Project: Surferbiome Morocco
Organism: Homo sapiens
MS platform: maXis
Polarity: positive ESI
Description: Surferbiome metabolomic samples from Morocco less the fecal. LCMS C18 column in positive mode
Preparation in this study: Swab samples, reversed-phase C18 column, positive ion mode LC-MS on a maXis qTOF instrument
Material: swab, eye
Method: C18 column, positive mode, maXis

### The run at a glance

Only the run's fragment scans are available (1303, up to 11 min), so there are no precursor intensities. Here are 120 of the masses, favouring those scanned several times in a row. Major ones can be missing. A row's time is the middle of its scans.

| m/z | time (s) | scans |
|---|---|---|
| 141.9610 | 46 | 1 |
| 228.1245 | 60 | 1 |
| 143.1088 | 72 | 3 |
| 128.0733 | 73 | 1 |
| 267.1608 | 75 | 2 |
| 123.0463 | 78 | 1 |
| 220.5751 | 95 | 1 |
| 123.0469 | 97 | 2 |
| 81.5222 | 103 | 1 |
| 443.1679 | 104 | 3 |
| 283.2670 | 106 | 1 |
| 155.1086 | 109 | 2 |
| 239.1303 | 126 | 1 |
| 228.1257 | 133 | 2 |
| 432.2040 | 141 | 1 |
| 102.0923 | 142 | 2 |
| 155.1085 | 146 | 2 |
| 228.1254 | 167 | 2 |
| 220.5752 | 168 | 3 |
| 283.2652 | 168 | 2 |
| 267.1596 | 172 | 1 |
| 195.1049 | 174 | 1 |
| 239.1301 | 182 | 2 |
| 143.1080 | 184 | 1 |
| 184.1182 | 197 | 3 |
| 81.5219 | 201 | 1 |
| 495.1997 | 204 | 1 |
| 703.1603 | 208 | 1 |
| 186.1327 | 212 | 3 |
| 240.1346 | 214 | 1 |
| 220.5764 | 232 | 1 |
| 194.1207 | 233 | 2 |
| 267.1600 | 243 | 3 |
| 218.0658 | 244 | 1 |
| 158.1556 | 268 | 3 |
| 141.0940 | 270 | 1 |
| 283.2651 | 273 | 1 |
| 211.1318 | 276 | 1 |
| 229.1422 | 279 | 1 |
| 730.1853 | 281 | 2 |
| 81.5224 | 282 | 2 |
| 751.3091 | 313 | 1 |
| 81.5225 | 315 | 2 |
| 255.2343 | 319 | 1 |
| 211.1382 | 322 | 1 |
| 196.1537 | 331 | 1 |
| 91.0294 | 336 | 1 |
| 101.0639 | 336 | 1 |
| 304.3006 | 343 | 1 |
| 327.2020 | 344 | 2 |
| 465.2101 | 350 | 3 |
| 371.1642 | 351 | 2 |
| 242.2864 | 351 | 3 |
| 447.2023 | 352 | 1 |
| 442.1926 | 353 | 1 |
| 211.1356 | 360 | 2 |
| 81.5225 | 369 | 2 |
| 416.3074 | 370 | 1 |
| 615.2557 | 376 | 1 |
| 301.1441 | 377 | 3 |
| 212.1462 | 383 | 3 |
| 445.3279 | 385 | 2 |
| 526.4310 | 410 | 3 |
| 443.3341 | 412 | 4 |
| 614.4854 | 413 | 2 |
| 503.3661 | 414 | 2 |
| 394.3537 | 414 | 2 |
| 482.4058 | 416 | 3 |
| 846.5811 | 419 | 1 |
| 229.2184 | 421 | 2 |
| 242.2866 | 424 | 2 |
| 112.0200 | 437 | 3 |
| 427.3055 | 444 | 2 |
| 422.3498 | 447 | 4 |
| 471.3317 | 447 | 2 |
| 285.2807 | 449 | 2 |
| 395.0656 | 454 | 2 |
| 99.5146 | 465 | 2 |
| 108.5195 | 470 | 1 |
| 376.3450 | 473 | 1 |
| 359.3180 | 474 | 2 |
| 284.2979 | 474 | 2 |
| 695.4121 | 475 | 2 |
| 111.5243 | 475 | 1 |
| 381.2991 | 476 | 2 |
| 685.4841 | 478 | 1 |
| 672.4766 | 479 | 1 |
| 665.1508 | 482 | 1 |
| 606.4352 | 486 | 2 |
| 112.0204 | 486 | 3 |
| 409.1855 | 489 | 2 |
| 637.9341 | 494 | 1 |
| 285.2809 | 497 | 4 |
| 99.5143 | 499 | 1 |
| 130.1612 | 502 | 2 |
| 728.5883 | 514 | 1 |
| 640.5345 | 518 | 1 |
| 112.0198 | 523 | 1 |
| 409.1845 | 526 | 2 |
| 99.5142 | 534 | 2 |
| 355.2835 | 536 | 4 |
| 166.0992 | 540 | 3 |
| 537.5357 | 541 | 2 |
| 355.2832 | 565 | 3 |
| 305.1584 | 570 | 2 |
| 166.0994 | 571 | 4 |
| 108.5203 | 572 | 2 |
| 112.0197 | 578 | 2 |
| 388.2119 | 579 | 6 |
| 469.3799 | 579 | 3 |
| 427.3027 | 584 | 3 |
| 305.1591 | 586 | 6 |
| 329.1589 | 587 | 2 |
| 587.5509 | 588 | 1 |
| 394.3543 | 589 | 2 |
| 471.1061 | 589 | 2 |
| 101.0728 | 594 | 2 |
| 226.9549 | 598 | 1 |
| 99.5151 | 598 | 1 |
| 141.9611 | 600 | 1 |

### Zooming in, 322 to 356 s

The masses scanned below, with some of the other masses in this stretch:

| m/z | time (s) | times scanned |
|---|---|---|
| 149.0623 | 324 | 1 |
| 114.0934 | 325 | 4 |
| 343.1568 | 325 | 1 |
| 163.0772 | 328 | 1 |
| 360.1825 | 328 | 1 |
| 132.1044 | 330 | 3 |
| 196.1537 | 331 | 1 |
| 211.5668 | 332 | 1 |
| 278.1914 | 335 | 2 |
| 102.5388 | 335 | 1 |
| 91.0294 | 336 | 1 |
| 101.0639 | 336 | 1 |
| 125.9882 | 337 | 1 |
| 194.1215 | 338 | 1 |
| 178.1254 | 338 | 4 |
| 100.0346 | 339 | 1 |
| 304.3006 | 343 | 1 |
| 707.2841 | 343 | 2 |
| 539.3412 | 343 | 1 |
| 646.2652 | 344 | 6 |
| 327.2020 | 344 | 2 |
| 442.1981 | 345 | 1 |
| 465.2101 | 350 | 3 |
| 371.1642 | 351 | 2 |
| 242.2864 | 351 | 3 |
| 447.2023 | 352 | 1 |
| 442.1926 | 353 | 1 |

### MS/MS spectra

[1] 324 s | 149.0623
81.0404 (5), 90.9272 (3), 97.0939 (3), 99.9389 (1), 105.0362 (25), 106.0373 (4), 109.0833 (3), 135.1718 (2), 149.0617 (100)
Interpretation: Tentative composition C9H9O2+. May be an in-source fragment.

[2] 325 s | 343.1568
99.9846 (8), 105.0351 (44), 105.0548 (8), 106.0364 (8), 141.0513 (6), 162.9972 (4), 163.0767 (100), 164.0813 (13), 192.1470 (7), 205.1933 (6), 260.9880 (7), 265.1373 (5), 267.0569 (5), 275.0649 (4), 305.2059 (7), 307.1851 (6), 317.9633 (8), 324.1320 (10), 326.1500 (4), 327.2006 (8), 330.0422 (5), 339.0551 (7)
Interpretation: Tentatively Di(propylene glycol) dibenzoate, CC(COCC(C)OC(=O)c1ccccc1)OC(=O)c1ccccc1 or a related isomer (C20H22O5, [M+H]+). A better scan would help confirm this.
Candidates for C20H22O5 [M+H]+, with the chance of each: Di(propylene glycol) dibenzoate, CC(COCC(C)OC(=O)c1ccccc1)OC(=O)c1ccccc1, p=35%; 3-(3-benzoyloxypropoxy)propyl benzoate, O=C(OCCCOCCCOC(=O)c1ccccc1)c1ccccc1, p=7%; 2-(2-benzoyloxypropoxy)propyl benzoate, CC(COC(=O)c1ccccc1)OCC(C)OC(=O)c1ccccc1, p=5%; none of these, p=53%
Assigned peaks: 163.0767 = C10H11O2+; 105.0548 = C4H9O3+; 105.0351 = C7H5O+

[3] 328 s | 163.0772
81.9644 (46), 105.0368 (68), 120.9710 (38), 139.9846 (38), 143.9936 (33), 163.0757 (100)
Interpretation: Tentative composition C10H11O2+. A better scan would help confirm this. Some main peaks are unassigned, so the spectrum may be mixed.

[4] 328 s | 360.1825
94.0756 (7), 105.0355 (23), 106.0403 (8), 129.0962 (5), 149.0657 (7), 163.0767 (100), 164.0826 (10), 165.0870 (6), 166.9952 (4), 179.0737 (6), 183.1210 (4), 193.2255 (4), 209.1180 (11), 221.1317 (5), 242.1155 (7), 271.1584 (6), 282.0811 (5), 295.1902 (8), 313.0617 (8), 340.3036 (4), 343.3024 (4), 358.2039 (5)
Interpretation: Tentative composition C20H26NO5+. Another ion of the same compound would help confirm this.
Assigned peaks: 271.1584 = C14H23O5+ loss of C6H3N; 209.1180 = C12H17O3+; 163.0767 = C10H11O2+; 105.0355 = C7H5O+

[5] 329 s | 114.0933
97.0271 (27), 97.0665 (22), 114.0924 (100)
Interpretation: Tentative composition C6H12NO+. A better scan would help confirm this.

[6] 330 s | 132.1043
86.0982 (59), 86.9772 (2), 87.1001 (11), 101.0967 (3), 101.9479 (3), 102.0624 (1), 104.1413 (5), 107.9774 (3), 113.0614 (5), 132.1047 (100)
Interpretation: Losses from the precursor: CH2O2 to 86.0982. Low-mass fragments fit 86.0982 C5H12N+.

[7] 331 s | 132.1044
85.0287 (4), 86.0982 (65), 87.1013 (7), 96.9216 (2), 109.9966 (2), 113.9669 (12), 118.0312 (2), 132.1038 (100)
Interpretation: C6H14NO2+; most likely C6H13NO2 as [M+H]+. No structure assigned.
Candidates for C6H13NO2 [M+H]+, with the chance of each: Leucine, CC(C)CC(N)C(=O)O, p=44%; Isoleucine, CCC(C)C(N)C(=O)O, p=7%; none of these, p=49%
Assigned peaks: 132.1038 = C6H14NO2+ (precursor); 86.0982 = C5H12N+ loss of CH2O2

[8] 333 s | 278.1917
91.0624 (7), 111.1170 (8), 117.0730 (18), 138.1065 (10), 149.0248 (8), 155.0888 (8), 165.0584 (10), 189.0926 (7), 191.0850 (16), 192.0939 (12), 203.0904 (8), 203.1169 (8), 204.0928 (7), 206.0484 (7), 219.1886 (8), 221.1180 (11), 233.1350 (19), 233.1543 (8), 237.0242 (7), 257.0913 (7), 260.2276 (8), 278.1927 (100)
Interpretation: Tentative composition C20H24N+.

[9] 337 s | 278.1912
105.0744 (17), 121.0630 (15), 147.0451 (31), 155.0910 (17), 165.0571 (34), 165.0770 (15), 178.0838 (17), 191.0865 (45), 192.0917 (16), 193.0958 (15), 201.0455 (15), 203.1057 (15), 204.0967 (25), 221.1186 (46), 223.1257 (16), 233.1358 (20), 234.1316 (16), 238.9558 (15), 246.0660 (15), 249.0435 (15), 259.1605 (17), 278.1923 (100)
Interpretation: Tentative composition C20H24N+.

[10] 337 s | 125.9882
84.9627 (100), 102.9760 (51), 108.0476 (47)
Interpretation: Probably not a sample metabolite as such: calcium adduct ion, CaC3H4NO2+.

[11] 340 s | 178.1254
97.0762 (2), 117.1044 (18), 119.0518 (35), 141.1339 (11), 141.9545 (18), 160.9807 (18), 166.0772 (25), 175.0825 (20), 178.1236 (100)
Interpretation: Losses from the precursor: C3H9N to 119.0518.

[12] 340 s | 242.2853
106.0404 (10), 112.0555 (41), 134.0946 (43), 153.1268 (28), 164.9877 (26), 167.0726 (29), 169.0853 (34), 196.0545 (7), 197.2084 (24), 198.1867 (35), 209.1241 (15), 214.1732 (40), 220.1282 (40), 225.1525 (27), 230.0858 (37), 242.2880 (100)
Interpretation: Tentative composition C16H36N+. Some main peaks are unassigned, so the spectrum may be mixed.

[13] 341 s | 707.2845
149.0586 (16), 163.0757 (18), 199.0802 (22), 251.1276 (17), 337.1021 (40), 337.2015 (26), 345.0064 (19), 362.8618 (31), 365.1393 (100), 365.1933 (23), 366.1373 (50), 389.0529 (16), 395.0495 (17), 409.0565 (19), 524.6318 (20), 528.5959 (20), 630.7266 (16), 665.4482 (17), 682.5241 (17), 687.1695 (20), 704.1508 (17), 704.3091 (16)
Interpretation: Tentatively Di(propylene glycol) dibenzoate, CC(COCC(C)OC(=O)c1ccccc1)OC(=O)c1ccccc1 or a related isomer (C20H22O5, [2M+Na]+). Another ion of the same compound would help confirm this.
Assigned peaks: 149.0586 = C7H10NaO2+

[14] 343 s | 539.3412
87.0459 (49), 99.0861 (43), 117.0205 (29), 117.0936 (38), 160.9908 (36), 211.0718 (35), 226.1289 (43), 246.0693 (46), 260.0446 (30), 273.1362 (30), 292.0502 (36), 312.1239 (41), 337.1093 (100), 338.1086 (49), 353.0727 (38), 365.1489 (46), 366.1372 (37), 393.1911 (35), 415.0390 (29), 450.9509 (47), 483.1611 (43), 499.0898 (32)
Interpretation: Low-mass fragments fit 117.0936 C6H13O2+, 87.0459 C4H7O2+.

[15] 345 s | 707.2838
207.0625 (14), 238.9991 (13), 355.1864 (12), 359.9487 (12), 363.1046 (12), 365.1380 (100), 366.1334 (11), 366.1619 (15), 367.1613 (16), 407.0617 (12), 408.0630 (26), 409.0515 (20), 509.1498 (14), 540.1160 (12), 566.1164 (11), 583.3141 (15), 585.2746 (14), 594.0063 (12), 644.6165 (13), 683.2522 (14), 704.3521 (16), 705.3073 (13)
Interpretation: Tentative composition C40H44NaO10+. Another ion of the same compound would help confirm this.
Assigned peaks: 207.0625 = C9H12NaO4+

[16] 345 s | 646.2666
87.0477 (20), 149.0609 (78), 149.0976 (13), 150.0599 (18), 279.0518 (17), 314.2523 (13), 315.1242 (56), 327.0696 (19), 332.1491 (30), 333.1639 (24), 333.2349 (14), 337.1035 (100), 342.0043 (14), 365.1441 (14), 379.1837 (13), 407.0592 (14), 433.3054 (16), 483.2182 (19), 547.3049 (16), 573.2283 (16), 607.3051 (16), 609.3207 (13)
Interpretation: Tentatively Diethylene glycol dibenzoate, O=C(OCCOCCOC(=O)c1ccccc1)c1ccccc1 (C18H18O5, [2M+NH4]+). Another ion of the same compound would help confirm this.
Assigned peaks: 483.2182 = C31H31O5+; 333.1639 = C26H21+; 327.0696 = C21H11O4+; 315.1242 = C18H19O5+; 314.2523 = C21H32NO+; 279.0518 = C13H11O7+; 149.0976 = C10H13O+; 149.0609 = C9H9O2+

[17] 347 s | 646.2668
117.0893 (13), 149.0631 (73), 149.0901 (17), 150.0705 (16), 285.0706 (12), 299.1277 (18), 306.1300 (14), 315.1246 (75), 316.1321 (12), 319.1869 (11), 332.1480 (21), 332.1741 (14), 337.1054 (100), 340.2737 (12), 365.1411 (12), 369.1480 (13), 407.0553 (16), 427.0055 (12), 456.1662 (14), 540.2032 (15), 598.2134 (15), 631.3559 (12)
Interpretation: Tentatively Diethylene glycol dibenzoate, O=C(OCCOCCOC(=O)c1ccccc1)c1ccccc1 (C18H18O5, [2M+NH4]+). Another ion of the same compound would help confirm this.
Assigned peaks: 598.2134 = C34H32NO9+; 540.2032 = C32H30NO7+; 456.1662 = C24H26NO8+; 369.1480 = C25H21O3+; 365.1411 = C22H21O5+; 332.1741 = C15H26NO7+; 332.1480 = C25H18N+; 315.1246 = C18H19O5+; 306.1300 = C23H16N+; 299.1277 = C18H19O4+

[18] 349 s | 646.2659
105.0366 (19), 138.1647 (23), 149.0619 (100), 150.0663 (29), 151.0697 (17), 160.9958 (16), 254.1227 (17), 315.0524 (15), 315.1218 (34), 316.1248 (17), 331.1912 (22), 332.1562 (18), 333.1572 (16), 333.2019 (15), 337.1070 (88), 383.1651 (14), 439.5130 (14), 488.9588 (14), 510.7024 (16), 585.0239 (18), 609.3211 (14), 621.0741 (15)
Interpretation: Tentatively Diethylene glycol dibenzoate, O=C(OCCOCCOC(=O)c1ccccc1)c1ccccc1 (C18H18O5, [2M+NH4]+). Another ion of the same compound would help confirm this.
Assigned peaks: 383.1651 = C26H23O3+; 333.1572 = C15H25O8+; 332.1562 = C11H26NO10+; 331.1912 = C20H27O4+; 315.1218 = C25H15+; 315.0524 = C16H11O7+; 149.0619 = C9H9O2+

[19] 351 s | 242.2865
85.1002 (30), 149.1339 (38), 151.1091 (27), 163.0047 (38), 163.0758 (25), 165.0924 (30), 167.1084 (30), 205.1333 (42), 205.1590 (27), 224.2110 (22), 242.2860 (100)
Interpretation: Tentative composition C16H36N+. Some main peaks are unassigned, so the spectrum may be mixed.

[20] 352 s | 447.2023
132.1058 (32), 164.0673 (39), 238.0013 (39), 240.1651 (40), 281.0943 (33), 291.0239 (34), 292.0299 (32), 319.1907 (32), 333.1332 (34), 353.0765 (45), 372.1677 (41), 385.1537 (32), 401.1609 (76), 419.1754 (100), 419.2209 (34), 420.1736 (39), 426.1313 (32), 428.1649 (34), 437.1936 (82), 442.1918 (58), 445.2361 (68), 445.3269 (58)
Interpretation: Losses from the precursor: C2H6O to 401.1609, C2H5NO2 to 372.1677.

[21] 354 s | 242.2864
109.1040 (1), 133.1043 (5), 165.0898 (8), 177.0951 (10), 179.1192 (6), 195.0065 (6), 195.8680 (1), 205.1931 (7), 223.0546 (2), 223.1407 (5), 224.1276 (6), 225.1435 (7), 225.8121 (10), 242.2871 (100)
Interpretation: Tentative composition C16H36N+.

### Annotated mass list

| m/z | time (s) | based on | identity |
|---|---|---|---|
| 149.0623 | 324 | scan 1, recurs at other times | tentatively C9H9O2+ (perhaps background, or a peak's tail) |
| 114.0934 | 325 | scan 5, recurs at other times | tentatively C6H12NO+ (perhaps background, or a peak's tail) |
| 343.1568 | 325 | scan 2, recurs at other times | tentatively Di(propylene glycol) dibenzoate or an isomer, C20H22O5 [M+H]+, usually a lab contaminant (perhaps background, or a peak's tail) |
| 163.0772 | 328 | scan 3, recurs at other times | tentatively C10H11O2+ (the spectrum may be mixed) (perhaps background, or a peak's tail) |
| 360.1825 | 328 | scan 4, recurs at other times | tentatively C20H26NO5+ (perhaps background, or a peak's tail) |
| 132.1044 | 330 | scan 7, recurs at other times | probably C6H13NO2 [M+H]+ (perhaps background, or a peak's tail) |
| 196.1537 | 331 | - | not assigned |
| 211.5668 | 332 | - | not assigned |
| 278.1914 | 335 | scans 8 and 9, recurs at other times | tentatively C20H24N+ (perhaps background, or a peak's tail) |
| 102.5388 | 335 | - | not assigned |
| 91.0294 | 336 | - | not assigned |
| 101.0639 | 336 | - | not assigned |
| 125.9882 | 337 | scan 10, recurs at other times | probably a calcium adduct ion (perhaps background, or a peak's tail) |
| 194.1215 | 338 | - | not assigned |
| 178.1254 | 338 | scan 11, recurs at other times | not assigned (perhaps background, or a peak's tail) |
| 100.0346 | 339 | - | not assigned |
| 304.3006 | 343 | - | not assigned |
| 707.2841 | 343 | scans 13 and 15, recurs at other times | tentatively Di(propylene glycol) dibenzoate or an isomer, C20H22O5 [2M+Na]+, usually a lab contaminant (perhaps background, or a peak's tail) |
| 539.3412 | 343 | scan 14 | not assigned |
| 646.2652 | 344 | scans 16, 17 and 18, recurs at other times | tentatively Diethylene glycol dibenzoate, C18H18O5 [2M+NH4]+, usually a lab contaminant (perhaps background, or a peak's tail) |
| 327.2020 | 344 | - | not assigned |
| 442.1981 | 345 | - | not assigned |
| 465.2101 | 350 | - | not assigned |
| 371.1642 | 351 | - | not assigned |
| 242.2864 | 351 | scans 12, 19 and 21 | tentatively C16H36N+ (the spectrum may be mixed) |
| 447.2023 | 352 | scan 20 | not assigned |
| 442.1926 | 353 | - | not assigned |